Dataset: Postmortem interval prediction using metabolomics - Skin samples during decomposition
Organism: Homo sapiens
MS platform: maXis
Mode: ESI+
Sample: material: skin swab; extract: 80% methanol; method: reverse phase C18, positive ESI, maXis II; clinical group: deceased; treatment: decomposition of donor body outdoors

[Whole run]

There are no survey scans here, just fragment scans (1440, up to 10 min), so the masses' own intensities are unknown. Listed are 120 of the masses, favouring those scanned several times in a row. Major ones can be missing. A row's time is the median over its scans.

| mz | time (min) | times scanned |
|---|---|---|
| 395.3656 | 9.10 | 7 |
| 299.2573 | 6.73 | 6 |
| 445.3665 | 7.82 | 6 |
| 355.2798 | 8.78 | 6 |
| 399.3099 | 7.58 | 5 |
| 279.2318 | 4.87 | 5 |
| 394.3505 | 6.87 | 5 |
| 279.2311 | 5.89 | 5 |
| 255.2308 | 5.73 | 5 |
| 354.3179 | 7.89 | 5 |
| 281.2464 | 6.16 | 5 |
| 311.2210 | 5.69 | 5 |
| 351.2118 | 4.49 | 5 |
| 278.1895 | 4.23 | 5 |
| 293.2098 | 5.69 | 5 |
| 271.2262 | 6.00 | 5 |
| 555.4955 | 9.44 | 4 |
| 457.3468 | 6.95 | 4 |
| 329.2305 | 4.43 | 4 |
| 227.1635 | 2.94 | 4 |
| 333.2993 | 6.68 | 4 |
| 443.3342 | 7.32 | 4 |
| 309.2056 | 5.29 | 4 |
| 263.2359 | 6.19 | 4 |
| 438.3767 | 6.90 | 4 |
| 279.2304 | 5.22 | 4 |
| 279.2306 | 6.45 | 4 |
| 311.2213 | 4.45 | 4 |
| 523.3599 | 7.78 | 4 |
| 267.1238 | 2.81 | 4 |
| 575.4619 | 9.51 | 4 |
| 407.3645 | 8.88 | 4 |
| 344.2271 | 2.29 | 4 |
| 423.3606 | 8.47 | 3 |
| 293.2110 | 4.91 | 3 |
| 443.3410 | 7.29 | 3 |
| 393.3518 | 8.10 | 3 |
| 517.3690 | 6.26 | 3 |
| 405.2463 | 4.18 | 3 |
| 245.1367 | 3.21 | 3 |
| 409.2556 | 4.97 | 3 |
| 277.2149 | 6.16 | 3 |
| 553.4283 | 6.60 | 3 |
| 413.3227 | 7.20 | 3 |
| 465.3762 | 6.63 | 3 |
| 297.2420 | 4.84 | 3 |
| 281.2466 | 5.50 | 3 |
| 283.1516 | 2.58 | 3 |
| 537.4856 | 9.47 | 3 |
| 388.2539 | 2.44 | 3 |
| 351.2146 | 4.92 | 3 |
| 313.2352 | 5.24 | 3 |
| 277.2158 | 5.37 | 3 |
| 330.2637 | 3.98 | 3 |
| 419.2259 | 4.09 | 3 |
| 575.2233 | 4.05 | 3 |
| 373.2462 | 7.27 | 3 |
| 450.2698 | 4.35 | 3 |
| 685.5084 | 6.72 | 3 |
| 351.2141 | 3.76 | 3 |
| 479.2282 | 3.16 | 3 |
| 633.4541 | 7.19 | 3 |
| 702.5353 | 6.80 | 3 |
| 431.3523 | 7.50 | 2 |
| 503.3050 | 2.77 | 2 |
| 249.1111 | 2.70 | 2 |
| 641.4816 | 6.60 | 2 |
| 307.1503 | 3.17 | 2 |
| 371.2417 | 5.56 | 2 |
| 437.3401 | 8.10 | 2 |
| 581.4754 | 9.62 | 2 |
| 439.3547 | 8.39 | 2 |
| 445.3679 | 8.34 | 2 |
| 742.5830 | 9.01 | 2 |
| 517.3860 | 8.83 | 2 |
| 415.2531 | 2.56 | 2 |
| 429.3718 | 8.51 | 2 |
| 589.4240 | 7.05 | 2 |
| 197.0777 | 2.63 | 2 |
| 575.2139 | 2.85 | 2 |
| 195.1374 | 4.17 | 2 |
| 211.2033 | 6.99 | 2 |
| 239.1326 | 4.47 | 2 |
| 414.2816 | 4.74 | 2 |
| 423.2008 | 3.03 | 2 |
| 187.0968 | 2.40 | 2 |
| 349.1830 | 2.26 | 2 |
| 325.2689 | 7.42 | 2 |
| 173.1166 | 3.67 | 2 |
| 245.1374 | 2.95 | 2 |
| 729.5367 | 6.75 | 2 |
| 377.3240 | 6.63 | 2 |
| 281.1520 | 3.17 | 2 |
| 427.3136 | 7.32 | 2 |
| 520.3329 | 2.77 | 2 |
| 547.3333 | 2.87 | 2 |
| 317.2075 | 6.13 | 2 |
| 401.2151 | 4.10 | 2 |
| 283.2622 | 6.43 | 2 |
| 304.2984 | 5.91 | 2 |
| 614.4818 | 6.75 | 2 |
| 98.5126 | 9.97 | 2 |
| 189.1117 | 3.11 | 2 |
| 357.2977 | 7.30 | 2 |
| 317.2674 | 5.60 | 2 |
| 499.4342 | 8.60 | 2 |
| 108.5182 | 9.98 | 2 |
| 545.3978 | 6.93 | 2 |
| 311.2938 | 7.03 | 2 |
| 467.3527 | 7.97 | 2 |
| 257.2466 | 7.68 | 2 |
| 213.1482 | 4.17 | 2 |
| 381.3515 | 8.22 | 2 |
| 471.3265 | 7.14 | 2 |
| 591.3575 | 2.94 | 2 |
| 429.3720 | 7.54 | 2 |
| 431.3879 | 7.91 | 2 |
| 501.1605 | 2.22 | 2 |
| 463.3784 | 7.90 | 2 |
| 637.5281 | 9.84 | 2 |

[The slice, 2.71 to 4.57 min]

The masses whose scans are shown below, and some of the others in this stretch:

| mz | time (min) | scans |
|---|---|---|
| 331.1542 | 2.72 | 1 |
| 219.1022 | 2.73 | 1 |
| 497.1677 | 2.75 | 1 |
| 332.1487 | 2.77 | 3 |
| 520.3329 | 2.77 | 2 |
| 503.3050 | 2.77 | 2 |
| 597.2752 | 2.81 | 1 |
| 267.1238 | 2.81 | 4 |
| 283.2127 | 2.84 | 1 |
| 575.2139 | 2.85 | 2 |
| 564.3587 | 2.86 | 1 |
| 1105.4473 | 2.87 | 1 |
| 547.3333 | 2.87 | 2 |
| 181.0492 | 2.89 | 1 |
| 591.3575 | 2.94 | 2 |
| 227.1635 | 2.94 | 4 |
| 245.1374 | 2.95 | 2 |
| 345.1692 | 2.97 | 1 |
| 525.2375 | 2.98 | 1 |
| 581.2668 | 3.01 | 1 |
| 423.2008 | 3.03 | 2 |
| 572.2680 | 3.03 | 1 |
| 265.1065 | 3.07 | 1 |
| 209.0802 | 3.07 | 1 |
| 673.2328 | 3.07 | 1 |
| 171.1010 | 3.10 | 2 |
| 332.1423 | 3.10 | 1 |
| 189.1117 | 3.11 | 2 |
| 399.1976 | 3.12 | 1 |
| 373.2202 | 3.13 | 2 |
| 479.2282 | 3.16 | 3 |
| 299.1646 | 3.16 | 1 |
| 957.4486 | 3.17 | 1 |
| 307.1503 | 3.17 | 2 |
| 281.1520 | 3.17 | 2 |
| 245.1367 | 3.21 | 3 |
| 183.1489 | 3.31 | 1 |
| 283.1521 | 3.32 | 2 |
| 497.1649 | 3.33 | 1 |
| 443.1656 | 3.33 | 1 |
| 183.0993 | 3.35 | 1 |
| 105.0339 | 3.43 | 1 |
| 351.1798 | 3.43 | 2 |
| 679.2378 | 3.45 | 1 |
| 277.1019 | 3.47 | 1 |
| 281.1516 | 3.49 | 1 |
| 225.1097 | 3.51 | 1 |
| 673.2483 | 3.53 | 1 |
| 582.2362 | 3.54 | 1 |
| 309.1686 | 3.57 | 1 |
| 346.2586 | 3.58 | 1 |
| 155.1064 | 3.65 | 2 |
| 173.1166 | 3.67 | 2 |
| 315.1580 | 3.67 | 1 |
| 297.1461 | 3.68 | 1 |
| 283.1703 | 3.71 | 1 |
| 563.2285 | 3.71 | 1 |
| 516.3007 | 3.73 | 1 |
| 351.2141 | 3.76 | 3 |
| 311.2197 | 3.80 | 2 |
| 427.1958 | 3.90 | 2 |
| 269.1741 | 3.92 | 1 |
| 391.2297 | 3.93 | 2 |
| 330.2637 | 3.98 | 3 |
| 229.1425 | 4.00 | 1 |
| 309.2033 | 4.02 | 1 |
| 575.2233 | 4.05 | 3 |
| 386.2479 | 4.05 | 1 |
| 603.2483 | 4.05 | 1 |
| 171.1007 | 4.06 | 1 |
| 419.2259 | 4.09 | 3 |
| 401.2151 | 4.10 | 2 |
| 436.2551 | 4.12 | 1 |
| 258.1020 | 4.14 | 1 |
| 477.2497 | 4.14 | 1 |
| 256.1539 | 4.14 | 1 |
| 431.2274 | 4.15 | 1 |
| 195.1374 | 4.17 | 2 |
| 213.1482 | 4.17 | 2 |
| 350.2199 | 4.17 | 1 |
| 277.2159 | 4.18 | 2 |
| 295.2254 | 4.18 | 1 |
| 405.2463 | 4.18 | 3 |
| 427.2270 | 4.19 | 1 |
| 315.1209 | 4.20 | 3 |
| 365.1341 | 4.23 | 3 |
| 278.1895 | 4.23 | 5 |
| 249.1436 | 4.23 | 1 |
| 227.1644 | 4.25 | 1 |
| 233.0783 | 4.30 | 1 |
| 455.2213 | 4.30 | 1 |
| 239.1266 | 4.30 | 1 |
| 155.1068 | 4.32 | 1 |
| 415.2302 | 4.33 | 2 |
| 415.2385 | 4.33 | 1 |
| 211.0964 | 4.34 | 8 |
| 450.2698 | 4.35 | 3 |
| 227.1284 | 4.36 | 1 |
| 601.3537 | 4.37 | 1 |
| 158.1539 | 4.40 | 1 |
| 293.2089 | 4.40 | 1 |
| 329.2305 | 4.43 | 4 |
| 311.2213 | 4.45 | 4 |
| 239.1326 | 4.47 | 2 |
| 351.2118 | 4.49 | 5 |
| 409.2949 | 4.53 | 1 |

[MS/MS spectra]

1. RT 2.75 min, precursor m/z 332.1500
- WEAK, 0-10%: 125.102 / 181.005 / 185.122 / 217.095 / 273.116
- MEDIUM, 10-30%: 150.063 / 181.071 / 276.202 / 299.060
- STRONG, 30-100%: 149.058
Best ion formula, uncertain: C18H22NO5+. This scan alone may not settle the call. Some main peaks are unassigned, so the spectrum may be mixed.

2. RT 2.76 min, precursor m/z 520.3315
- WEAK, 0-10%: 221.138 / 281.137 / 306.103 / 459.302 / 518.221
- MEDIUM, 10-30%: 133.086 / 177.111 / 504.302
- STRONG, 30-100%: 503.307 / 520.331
Best ion formula, uncertain: C22H50NO12+. (p = 0.57).
Assigned peaks: m/z 520.331 C22H50NO12+ (precursor); m/z 504.302 C21H46NO12+ (CH4 lost); m/z 503.307 C22H47O12+ (NH3 lost); m/z 306.103 C8H20NO11+; m/z 281.137 C15H21O5+; m/z 221.138 C10H21O5+; m/z 177.111 C8H17O4+; m/z 133.086 C6H13O3+

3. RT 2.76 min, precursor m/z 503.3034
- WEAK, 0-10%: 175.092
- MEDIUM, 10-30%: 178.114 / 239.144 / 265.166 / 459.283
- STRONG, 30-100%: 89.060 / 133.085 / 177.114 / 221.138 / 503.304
Ion formula C22H47O12+; adduct and structure open. (p = 0.99). Class: Organooxygen compounds.
Assigned peaks: m/z 459.283 C20H43O11+ (C2H4O lost); m/z 265.166 C12H25O6+; m/z 239.144 C17H19O+; m/z 221.138 C10H21O5+; m/z 177.114 C8H17O4+; m/z 133.085 C6H13O3+; m/z 89.060 C4H9O2+

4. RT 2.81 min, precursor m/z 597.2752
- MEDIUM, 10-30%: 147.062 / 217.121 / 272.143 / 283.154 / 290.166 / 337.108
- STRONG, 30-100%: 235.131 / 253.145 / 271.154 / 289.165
C26H45O15+; most likely C26H44O15 as [M+H]+. No structure assigned. This scan alone may not settle the call. (p = 0.88).
Assigned peaks: m/z 289.165 C14H25O6+; m/z 283.154 C15H23O5+; m/z 271.154 C14H23O5+; m/z 253.145 C14H21O4+; m/z 235.131 C14H19O3+; m/z 217.121 C14H17O2+

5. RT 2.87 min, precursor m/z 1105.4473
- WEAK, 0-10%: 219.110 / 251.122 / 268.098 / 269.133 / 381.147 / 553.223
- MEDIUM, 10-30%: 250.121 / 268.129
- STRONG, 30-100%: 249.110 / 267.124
Ion formula C54H73O24+; adduct and structure open. (p = 0.98). Class: Lignan glycosides.
Assigned peaks: m/z 381.147 C26H21O3+; m/z 267.124 C14H19O5+; m/z 249.110 C14H17O4+

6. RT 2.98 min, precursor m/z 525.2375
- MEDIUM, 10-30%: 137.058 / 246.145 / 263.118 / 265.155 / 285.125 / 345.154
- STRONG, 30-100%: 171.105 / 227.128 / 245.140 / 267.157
Best ion formula, uncertain: C26H37O11+. This scan alone may not settle the call. (p = 0.75).
Candidates for C26H36O11 [M+H]+, with the chance of each: Secoisolariciresinol monoglucoside, COc1cc(CC(CO)C(COC2OC(CO)C(O)C(O)C2O)Cc2ccc(O)c(OC)c2)ccc1O, p=28%; COc1cc(CC(CO)C(CO)Cc2ccc(OC3OC(CO)C(O)C(O)C3O)c(OC)c2)ccc1O, p=13%; COc1cc(C(CCO)C(CCOC2OC(CO)C(O)C(O)C2O)c2ccc(O)c(OC)c2)ccc1O, p=4%; something else, p=55%
Assigned peaks: m/z 345.154 C16H25O8+; m/z 285.125 C21H17O+; m/z 267.157 C15H23O4+; m/z 245.140 C12H21O5+; m/z 227.128 C12H19O4+

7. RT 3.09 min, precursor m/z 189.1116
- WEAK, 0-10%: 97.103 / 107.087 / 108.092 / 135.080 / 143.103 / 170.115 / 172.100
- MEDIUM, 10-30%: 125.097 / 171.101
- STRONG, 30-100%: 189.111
Putatively Azelaic acid (C9H16O4, [M+H]+): O=C(O)CCCCCCCC(=O)O. Class: Lipids and lipid-like molecules > Fatty Acyls.
Assigned peaks: m/z 189.111 C9H17O4+ (precursor); m/z 171.101 C9H15O3+ (H2O lost); m/z 135.080 C9H11O+ (3 H2O lost); m/z 125.097 C8H13O+ (CH2O2 + H2O lost); m/z 107.087 C8H11+; m/z 97.103 C7H13+ (C2H4O4 lost)

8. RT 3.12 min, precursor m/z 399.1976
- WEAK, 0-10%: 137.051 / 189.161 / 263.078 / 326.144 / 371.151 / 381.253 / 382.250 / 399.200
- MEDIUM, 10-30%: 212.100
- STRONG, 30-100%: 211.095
Appears at about the same time as scan 7, and the two masses fit one molecule, C9H16O4, as [M+H]+ there and [2M+Na]+ here. The ion is then C18H32NaO8+.
Assigned peaks: m/z 399.200 C18H32NaO8+ (precursor); m/z 263.078 C10H15O8+

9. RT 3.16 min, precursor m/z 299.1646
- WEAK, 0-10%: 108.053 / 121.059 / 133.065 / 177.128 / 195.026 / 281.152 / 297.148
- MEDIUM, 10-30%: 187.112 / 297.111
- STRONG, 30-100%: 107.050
Ion formula C19H23O3+; adduct and structure open. (p = 0.93).
Assigned peaks: m/z 281.152 C19H21O2+ (H2O lost); m/z 187.112 C13H15O+; m/z 177.128 C12H17O+; m/z 133.065 C9H9O+; m/z 107.050 C7H7O+

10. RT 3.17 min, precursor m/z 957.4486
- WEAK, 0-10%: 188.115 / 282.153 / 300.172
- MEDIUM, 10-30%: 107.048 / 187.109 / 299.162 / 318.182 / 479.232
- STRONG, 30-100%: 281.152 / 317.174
Ion formula C50H69O18+; adduct and structure open. (p = 0.94).
Assigned peaks: m/z 317.174 C19H25O4+; m/z 299.162 C19H23O3+; m/z 281.152 C19H21O2+; m/z 107.048 C7H7O+

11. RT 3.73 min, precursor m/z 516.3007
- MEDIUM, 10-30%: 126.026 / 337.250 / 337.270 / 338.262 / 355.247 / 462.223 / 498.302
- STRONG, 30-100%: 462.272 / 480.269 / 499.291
Neutral losses: 3 H2O to 462.272. No formula scored well. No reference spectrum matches.

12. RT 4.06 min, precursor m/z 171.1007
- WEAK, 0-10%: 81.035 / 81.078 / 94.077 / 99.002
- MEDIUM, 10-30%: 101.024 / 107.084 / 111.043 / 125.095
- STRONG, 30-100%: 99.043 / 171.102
Best ion formula, uncertain: C9H15O3+. (p = 0.85).
Candidates for C9H14O3 [M+H]+, with the chance of each: 5-methyl-3-(2-oxobutyl)-dihydrofuran-2-one, CCC(=O)CC1CC(C)OC1=O, p=11%; 3-(5-methoxy-2,5-dihydrofuran-2-yl)butan-2-one, COC1C=CC(C(C)C(C)=O)O1, p=4%; something else, p=85%
Assigned peaks: m/z 171.102 C9H15O3+ (precursor); m/z 125.095 C8H13O+ (CH2O2 lost); m/z 111.043 C6H7O2+ (C3H8O lost); m/z 101.024 C4H5O3+ (C5H10 lost); m/z 99.043 C5H7O2+ (C4H8O lost); m/z 81.035 C5H5O+ (C4H10O2 lost)

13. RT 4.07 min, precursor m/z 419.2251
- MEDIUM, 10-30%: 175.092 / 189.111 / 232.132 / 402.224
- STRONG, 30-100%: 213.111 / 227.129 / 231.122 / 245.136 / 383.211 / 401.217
Best ion formula, uncertain: C20H35O9+.
Assigned peaks: m/z 401.217 C20H33O8+ (H2O lost); m/z 245.136 C12H21O5+; m/z 231.122 C11H19O5+; m/z 227.129 C12H19O4+; m/z 213.111 C11H17O4+; m/z 189.111 C9H17O4+

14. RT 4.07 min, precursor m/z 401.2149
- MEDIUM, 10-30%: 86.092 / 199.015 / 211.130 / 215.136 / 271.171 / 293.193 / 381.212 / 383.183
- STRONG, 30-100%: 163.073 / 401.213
Best ion formula, uncertain: C20H33O8+. Another ion of the same compound would help confirm this. Some main peaks are unassigned, so the spectrum may be mixed.

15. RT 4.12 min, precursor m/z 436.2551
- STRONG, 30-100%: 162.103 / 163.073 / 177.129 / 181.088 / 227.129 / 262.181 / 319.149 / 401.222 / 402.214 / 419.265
Best ion formula, uncertain: C20H38NO9+. Another ion of the same compound would help confirm this.

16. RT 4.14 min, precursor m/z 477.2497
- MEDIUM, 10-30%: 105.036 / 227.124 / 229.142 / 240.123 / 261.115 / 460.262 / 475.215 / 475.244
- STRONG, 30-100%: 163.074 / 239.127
Best ion formula, uncertain: C26H37O8+. This scan alone may not settle the call. (p = 0.81).
Assigned peaks: m/z 239.127 C13H19O4+; m/z 229.142 C12H21O4+; m/z 163.074 C10H11O2+

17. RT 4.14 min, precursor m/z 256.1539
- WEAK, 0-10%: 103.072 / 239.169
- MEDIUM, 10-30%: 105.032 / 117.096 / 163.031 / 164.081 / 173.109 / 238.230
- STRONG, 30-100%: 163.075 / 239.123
Ion formula C13H22NO4+; adduct and structure open. This scan alone may not settle the call. Some main peaks are unassigned, so the spectrum may be mixed.

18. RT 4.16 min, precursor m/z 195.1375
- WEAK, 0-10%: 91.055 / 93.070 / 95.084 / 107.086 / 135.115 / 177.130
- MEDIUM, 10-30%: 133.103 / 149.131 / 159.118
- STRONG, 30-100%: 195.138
Ion formula C12H19O2+; adduct and structure open. (p = 1.00).
Assigned peaks: m/z 195.138 C12H19O2+ (precursor); m/z 159.118 C12H15+ (2 H2O lost); m/z 149.131 C11H17+ (CH2O2 lost); m/z 133.103 C10H13+ (C2H6O2 lost); m/z 107.086 C8H11+ (C4H8O2 lost); m/z 95.084 C7H11+; m/z 93.070 C7H9+; m/z 91.055 C7H7+

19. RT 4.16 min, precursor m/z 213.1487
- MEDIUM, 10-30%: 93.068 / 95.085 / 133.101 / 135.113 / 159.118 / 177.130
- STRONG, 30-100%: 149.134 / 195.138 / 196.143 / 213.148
C12H21O3+; most likely C12H20O3 as [M+H]+. No structure assigned. (p = 0.81).
Candidates, with the chance of each: Dodecanedioic acid, O=C(O)CCCCCCCCCCC(=O)O as [M+H-H2O]+, p=17%; oxacyclotridecane-2,9-dione, O=C1CCCCCCC(=O)OCCCC1 as [M+H]+, p=5%; something else, p=78%
Assigned peaks: m/z 213.148 C12H21O3+ (precursor); m/z 195.138 C12H19O2+ (H2O lost); m/z 159.118 C12H15+ (3 H2O lost); m/z 149.134 C11H17+ (CH2O2 + H2O lost); m/z 133.101 C10H13+; m/z 95.085 C7H11+; m/z 93.068 C7H9+

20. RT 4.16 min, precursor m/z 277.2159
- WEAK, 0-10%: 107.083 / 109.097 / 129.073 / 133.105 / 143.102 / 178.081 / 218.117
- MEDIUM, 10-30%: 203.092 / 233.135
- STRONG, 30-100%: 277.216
Best ion formula, uncertain: C18H29O2+. This scan alone may not settle the call.

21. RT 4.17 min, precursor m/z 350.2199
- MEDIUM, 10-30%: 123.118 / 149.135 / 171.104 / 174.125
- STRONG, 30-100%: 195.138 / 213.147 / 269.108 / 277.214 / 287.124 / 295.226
Fragments with one fitting formula: 123.118 C9H15+. No formula scored well. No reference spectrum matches.

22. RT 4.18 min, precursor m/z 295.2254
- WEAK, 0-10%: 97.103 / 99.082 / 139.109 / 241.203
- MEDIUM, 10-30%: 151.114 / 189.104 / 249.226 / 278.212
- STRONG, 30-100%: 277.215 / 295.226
Ion formula C18H31O3+; adduct and structure open. (p = 1.00).
Assigned peaks: m/z 277.215 C18H29O2+ (H2O lost); m/z 99.082 C6H11O+; m/z 97.103 C7H13+

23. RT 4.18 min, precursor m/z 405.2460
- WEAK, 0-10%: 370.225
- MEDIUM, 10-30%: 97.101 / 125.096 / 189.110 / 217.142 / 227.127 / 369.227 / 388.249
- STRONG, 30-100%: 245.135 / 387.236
Best ion formula, uncertain: C20H37O8+.
Assigned peaks: m/z 387.236 C20H35O7+ (H2O lost); m/z 369.227 C20H33O6+ (2 H2O lost); m/z 227.127 C12H19O4+; m/z 217.142 C11H21O4+; m/z 125.096 C8H13O+; m/z 97.101 C7H13+

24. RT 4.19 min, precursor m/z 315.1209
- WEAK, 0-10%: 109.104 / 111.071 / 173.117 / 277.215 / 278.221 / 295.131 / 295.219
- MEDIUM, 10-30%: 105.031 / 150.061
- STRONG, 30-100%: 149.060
[M+H]+ of C18H18O5; best candidate, uncertain: Diethylene glycol dibenzoate, O=C(OCCOCCOC(=O)c1ccccc1)c1ccccc1. (p = 0.58).
Candidates for C18H18O5 [M+H]+, with the chance of each: Diethylene glycol dibenzoate, O=C(OCCOCCOC(=O)c1ccccc1)c1ccccc1, p=58%; something else, p=42%
Assigned peaks: m/z 149.060 C9H9O2+

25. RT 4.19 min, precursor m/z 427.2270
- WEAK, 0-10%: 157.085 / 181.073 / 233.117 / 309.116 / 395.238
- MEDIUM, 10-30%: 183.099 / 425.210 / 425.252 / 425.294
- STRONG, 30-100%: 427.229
Ion formula C20H36NaO8+; adduct and structure open. Another ion of the same compound would help confirm this.

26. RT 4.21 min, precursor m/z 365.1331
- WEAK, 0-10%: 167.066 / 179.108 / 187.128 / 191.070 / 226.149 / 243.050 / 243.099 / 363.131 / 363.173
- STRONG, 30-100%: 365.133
Ion formula C20H22NaO5+; adduct and structure open. Another ion of the same compound would help confirm this.

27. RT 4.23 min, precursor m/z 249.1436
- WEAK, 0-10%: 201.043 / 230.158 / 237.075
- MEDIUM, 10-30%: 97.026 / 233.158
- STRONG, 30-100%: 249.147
Best ion formula, uncertain: C13H22NaO3+. Another ion of the same compound would help confirm this.

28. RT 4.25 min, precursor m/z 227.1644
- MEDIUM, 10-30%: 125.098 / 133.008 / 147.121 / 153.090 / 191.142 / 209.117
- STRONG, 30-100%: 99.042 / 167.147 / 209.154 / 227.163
Best ion formula, uncertain: C13H23O3+.

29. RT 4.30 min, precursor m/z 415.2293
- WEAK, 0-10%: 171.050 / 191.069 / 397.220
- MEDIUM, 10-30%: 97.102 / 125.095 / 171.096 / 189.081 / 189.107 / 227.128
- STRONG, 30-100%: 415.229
Best ion formula, uncertain: C21H35O8+. Another ion of the same compound would help confirm this.

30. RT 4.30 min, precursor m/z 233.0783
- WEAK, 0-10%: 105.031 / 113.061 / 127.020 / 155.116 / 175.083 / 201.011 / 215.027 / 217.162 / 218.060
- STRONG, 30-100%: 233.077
Ion formula C11H14NaO4+; adduct and structure open. Another ion of the same compound would help confirm this.

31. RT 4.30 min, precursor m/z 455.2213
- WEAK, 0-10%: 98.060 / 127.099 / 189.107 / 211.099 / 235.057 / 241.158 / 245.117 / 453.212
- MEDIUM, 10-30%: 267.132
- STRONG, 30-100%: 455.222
Best ion formula, uncertain: C21H36NaO9+. Another ion of the same compound would help confirm this.

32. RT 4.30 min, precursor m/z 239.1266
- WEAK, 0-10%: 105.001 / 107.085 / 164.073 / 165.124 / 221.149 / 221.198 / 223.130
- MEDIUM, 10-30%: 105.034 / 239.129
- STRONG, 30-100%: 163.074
C13H19O4+; most likely C13H18O4 as [M+H]+. No structure assigned. (p = 0.95). Class: Benzene and substituted derivatives.
Candidates for C13H18O4 [M+H]+, with the chance of each: 1-(2-hydroxypropoxy)propan-2-yl benzoate, CC(O)COCC(C)OC(=O)c1ccccc1, p=19%; 1-(1-hydroxypropan-2-yloxy)propan-2-yl benzoate, CC(CO)OCC(C)OC(=O)c1ccccc1, p=9%; 2-(2-hydroxypropoxy)propyl benzoate, CC(O)COC(C)COC(=O)c1ccccc1, p=8%; 3-(3-hydroxypropoxy)propyl benzoate, O=C(OCCCOCCCO)c1ccccc1, p=6%; 2-(1-hydroxypropan-2-yloxy)propyl benzoate, CC(CO)OC(C)COC(=O)c1ccccc1, p=4%; something else, p=54%
Assigned peaks: m/z 239.129 C13H19O4+ (precursor); m/z 163.074 C10H11O2+ (C3H8O2 lost); m/z 107.085 C8H11+; m/z 105.034 C7H5O+

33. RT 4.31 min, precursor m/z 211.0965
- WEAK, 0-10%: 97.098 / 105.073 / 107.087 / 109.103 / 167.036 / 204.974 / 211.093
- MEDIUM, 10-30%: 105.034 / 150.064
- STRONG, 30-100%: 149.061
[M+H]+ of C11H14O4, probably 2-(2-Hydroxyethoxy)ethyl benzoate, O=C(OCCOCCO)c1ccccc1. (p = 0.76). Class: Benzene and substituted derivatives. This scan alone may not settle the call.
Candidates for C11H14O4 [M+H]+, with the chance of each: 2-(2-Hydroxyethoxy)ethyl benzoate, O=C(OCCOCCO)c1ccccc1, p=76%; something else, p=24%
Assigned peaks: m/z 149.061 C9H9O2+ (C2H6O2 lost); m/z 107.087 C8H11+; m/z 105.034 C7H5O+ benzoyl

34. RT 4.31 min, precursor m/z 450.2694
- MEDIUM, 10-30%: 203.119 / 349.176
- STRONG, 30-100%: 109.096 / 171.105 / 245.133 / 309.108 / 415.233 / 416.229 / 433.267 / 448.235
Best ion formula, uncertain: C21H40NO9+. This scan alone may not settle the call. (p = 0.86).
Assigned peaks: m/z 416.229 C20H34NO8+; m/z 415.233 C21H35O8+ (H2O + NH3 lost); m/z 245.133 C19H17+

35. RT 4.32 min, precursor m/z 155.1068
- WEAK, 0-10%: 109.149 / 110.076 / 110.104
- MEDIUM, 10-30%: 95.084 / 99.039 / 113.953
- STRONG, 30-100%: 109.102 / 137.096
C9H15O2+; most likely C9H14O2 as [M+H]+. No structure assigned. This scan alone may not settle the call. (p = 0.91).
Candidates for C9H14O2 [M+H]+, with the chance of each: 4-methyl-2-propan-2-yl-2,3-dihydropyran-6-one, CC1=CC(=O)OC(C(C)C)C1, p=34%; 2-nonen-4-olide, CCCCCC1C=CC(=O)O1, p=14%; 2-butan-2-yl-2,3-dihydropyran-6-one, CCC(C)C1CC=CC(=O)O1, p=3%; 2-butyl-3-methyl-2H-furan-5-one, CCCCC1OC(=O)C=C1C, p=3%; 2-(3-methylcyclohexen-1-yl)acetic acid, CC1C=C(CC(=O)O)CCC1, p=3%; something else, p=43%
Assigned peaks: m/z 137.096 C9H13O+ (H2O lost); m/z 109.102 C8H13+ (CH2O2 lost)

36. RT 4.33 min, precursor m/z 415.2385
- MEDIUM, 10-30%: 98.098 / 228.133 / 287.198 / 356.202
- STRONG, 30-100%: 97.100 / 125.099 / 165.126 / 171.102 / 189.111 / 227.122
Fragments with one fitting formula: 98.098 C6H12N+, 97.100 C7H13+. No formula scored well. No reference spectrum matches.

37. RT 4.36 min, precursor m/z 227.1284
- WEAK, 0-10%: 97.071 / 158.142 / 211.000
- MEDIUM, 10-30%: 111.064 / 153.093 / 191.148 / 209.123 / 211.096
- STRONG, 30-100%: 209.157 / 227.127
Best ion formula, uncertain: C12H19O4+. This scan alone may not settle the call.

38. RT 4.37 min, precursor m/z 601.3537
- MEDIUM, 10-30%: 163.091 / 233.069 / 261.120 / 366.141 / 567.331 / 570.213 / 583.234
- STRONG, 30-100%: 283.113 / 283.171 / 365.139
Best ion formula, uncertain: C38H49O6+. This scan alone may not settle the call. Some main peaks are unassigned, so the spectrum may be mixed.

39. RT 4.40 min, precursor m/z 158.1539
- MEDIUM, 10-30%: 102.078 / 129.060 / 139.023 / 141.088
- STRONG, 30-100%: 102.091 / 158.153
C9H20NO+; most likely C9H19NO as [M+H]+. No structure assigned.

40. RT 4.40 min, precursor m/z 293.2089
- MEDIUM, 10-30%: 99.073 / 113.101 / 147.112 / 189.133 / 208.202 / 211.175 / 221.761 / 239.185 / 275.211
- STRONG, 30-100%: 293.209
Best ion formula, uncertain: C18H29O3+. This scan alone may not settle the call. Some main peaks are unassigned, so the spectrum may be mixed.

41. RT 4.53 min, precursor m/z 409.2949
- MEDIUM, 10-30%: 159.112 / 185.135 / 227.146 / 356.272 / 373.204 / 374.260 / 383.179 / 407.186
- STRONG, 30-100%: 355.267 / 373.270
Ion formula C24H41O5+; adduct and structure open. (p = 0.95). Class: Steroids and steroid derivatives.
Assigned peaks: m/z 373.270 C24H37O3+ (2 H2O lost); m/z 355.267 C24H35O2+ (3 H2O lost); m/z 185.135 C14H17+

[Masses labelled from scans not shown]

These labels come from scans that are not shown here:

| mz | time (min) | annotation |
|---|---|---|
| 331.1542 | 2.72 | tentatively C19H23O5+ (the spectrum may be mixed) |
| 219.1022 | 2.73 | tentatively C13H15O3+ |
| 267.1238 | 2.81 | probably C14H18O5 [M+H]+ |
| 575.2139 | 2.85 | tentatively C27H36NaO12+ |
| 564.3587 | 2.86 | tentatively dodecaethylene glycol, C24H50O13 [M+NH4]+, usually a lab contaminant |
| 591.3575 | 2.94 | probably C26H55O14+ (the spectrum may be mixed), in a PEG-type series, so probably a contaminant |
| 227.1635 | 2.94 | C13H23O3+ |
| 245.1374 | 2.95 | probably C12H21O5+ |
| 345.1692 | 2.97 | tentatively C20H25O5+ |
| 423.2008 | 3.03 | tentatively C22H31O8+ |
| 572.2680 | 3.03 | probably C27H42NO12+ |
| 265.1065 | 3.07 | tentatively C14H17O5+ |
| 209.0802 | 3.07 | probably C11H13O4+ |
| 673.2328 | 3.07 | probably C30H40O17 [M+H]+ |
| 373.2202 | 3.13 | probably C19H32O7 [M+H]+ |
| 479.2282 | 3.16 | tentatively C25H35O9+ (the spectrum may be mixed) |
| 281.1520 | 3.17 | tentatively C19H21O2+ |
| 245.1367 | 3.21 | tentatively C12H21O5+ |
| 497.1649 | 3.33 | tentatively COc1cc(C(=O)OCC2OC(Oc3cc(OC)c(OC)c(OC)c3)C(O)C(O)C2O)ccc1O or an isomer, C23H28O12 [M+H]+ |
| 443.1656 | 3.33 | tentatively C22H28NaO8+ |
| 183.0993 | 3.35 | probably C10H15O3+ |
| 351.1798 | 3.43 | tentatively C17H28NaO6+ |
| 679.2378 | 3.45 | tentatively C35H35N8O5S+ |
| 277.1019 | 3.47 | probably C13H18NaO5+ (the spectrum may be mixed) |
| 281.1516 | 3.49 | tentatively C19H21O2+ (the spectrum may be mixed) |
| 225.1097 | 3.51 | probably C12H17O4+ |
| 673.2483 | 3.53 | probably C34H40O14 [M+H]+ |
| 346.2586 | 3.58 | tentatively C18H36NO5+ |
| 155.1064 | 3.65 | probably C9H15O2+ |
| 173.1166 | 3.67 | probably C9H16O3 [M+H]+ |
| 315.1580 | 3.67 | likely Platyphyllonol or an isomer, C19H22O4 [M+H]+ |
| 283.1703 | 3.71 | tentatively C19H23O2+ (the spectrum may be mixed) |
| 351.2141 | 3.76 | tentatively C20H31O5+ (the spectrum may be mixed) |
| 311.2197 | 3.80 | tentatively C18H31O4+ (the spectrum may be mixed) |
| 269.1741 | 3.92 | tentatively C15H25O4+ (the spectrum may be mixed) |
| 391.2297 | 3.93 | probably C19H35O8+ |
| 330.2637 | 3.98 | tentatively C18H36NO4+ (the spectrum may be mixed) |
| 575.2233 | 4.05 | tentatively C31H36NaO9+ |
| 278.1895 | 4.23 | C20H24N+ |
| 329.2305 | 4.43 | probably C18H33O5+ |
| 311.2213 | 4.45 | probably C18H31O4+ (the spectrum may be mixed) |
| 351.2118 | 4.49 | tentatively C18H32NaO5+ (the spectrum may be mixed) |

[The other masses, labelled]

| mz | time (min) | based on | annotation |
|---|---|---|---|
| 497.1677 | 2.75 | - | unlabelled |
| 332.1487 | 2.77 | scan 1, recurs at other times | tentatively C18H22NO5+ (the spectrum may be mixed) (perhaps background, or a peak's tail) |
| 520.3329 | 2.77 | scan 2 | tentatively C22H50NO12+ |
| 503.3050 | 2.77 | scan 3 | C22H47O12+, in a PEG-type series, so probably a contaminant |
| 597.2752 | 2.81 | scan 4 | probably C26H44O15 [M+H]+ |
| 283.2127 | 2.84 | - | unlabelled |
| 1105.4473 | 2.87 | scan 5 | C54H73O24+ |
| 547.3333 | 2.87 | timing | probably [M+H]+ of the molecule that gives 564.3587 (tentatively dodecaethylene glycol), usually a lab contaminant |
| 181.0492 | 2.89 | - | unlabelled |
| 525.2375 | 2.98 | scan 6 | tentatively C26H37O11+ |
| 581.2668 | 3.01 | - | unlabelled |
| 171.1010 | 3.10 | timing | probably [M+H-H2O]+ of the molecule that gives 189.1117 (putatively Azelaic acid) |
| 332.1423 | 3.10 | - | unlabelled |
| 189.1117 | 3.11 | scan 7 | putatively Azelaic acid, C9H16O4 [M+H]+ |
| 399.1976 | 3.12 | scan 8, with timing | probably [2M+Na]+ of the molecule that gives 189.1117 (putatively Azelaic acid) |
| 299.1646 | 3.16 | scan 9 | C19H23O3+ |
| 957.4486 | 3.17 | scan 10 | C50H69O18+ |
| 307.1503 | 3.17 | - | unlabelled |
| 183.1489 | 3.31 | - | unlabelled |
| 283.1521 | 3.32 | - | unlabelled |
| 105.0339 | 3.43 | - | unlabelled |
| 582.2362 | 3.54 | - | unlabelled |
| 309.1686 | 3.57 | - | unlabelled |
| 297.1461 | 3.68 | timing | probably [M+H-H2O]+ of the molecule that gives 315.1580 (likely Platyphyllonol or an isomer) |
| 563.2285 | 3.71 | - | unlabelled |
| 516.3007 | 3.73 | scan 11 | unlabelled |
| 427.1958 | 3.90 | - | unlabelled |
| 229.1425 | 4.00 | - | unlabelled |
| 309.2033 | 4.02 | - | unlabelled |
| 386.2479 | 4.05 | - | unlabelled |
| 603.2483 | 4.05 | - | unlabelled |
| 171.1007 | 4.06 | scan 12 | tentatively C9H15O3+ |
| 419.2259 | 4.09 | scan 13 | tentatively C20H35O9+ |
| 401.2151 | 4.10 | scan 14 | tentatively C20H33O8+ (the spectrum may be mixed) |
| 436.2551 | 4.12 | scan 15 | tentatively C20H38NO9+ |
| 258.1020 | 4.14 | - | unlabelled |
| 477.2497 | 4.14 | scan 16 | tentatively C26H37O8+ |
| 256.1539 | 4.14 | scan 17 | probably C13H22NO4+ (the spectrum may be mixed) |
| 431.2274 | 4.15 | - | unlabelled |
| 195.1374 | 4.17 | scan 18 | C12H19O2+ |
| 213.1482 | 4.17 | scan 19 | probably C12H20O3 [M+H]+ |
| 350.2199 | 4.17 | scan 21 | unlabelled |
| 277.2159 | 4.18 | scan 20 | tentatively C18H29O2+ |
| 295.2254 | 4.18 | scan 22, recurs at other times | C18H31O3+ (perhaps background, or a peak's tail) |
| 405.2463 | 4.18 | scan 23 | tentatively C20H37O8+ |
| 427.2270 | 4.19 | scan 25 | probably C20H36NaO8+ |
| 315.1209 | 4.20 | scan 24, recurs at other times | tentatively Diethylene glycol dibenzoate, C18H18O5 [M+H]+, usually a lab contaminant (perhaps background, or a peak's tail) |
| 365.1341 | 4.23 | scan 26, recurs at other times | probably C20H22NaO5+ (perhaps background, or a peak's tail) |
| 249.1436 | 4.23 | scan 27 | tentatively C13H22NaO3+ |
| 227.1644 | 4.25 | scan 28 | tentatively C13H23O3+ |
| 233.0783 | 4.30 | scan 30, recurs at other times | probably C11H14NaO4+ (perhaps background, or a peak's tail) |
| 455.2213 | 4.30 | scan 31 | tentatively C21H36NaO9+ |
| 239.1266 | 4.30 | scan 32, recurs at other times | probably C13H18O4 [M+H]+ (perhaps background, or a peak's tail) |
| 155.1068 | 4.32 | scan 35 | probably C9H14O2 [M+H]+ |
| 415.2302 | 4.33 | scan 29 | tentatively C21H35O8+ |
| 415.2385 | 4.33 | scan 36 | unlabelled |
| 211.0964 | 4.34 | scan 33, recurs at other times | likely 2-(2-Hydroxyethoxy)ethyl benzoate, C11H14O4 [M+H]+, usually a lab contaminant (perhaps background, or a peak's tail) |
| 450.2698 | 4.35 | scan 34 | tentatively C21H40NO9+ |
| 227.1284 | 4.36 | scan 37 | tentatively C12H19O4+ |
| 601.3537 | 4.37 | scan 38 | tentatively C38H49O6+ (the spectrum may be mixed) |
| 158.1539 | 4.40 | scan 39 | probably C9H19NO [M+H]+ |
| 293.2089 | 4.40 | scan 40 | tentatively C18H29O3+ (the spectrum may be mixed) |
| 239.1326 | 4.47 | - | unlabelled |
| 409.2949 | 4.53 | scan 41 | C24H41O5+ |

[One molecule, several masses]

- At 2.86 min, 2 masses probably come from one molecule, tentatively dodecaethylene glycol (C24H50O13), usually a lab contaminant: 564.3587 [M+NH4]+ and 547.3333 [M+H]+.
- At 3.11 min, 3 masses probably come from one molecule, putatively Azelaic acid (C9H16O4): 189.1117 [M+H]+, 171.1010 [M+H-H2O]+ and 399.1976 [2M+Na]+.
- At 3.67 min, 2 masses probably come from one molecule, likely Platyphyllonol or an isomer (C19H22O4): 315.1580 [M+H]+ and 297.1461 [M+H-H2O]+.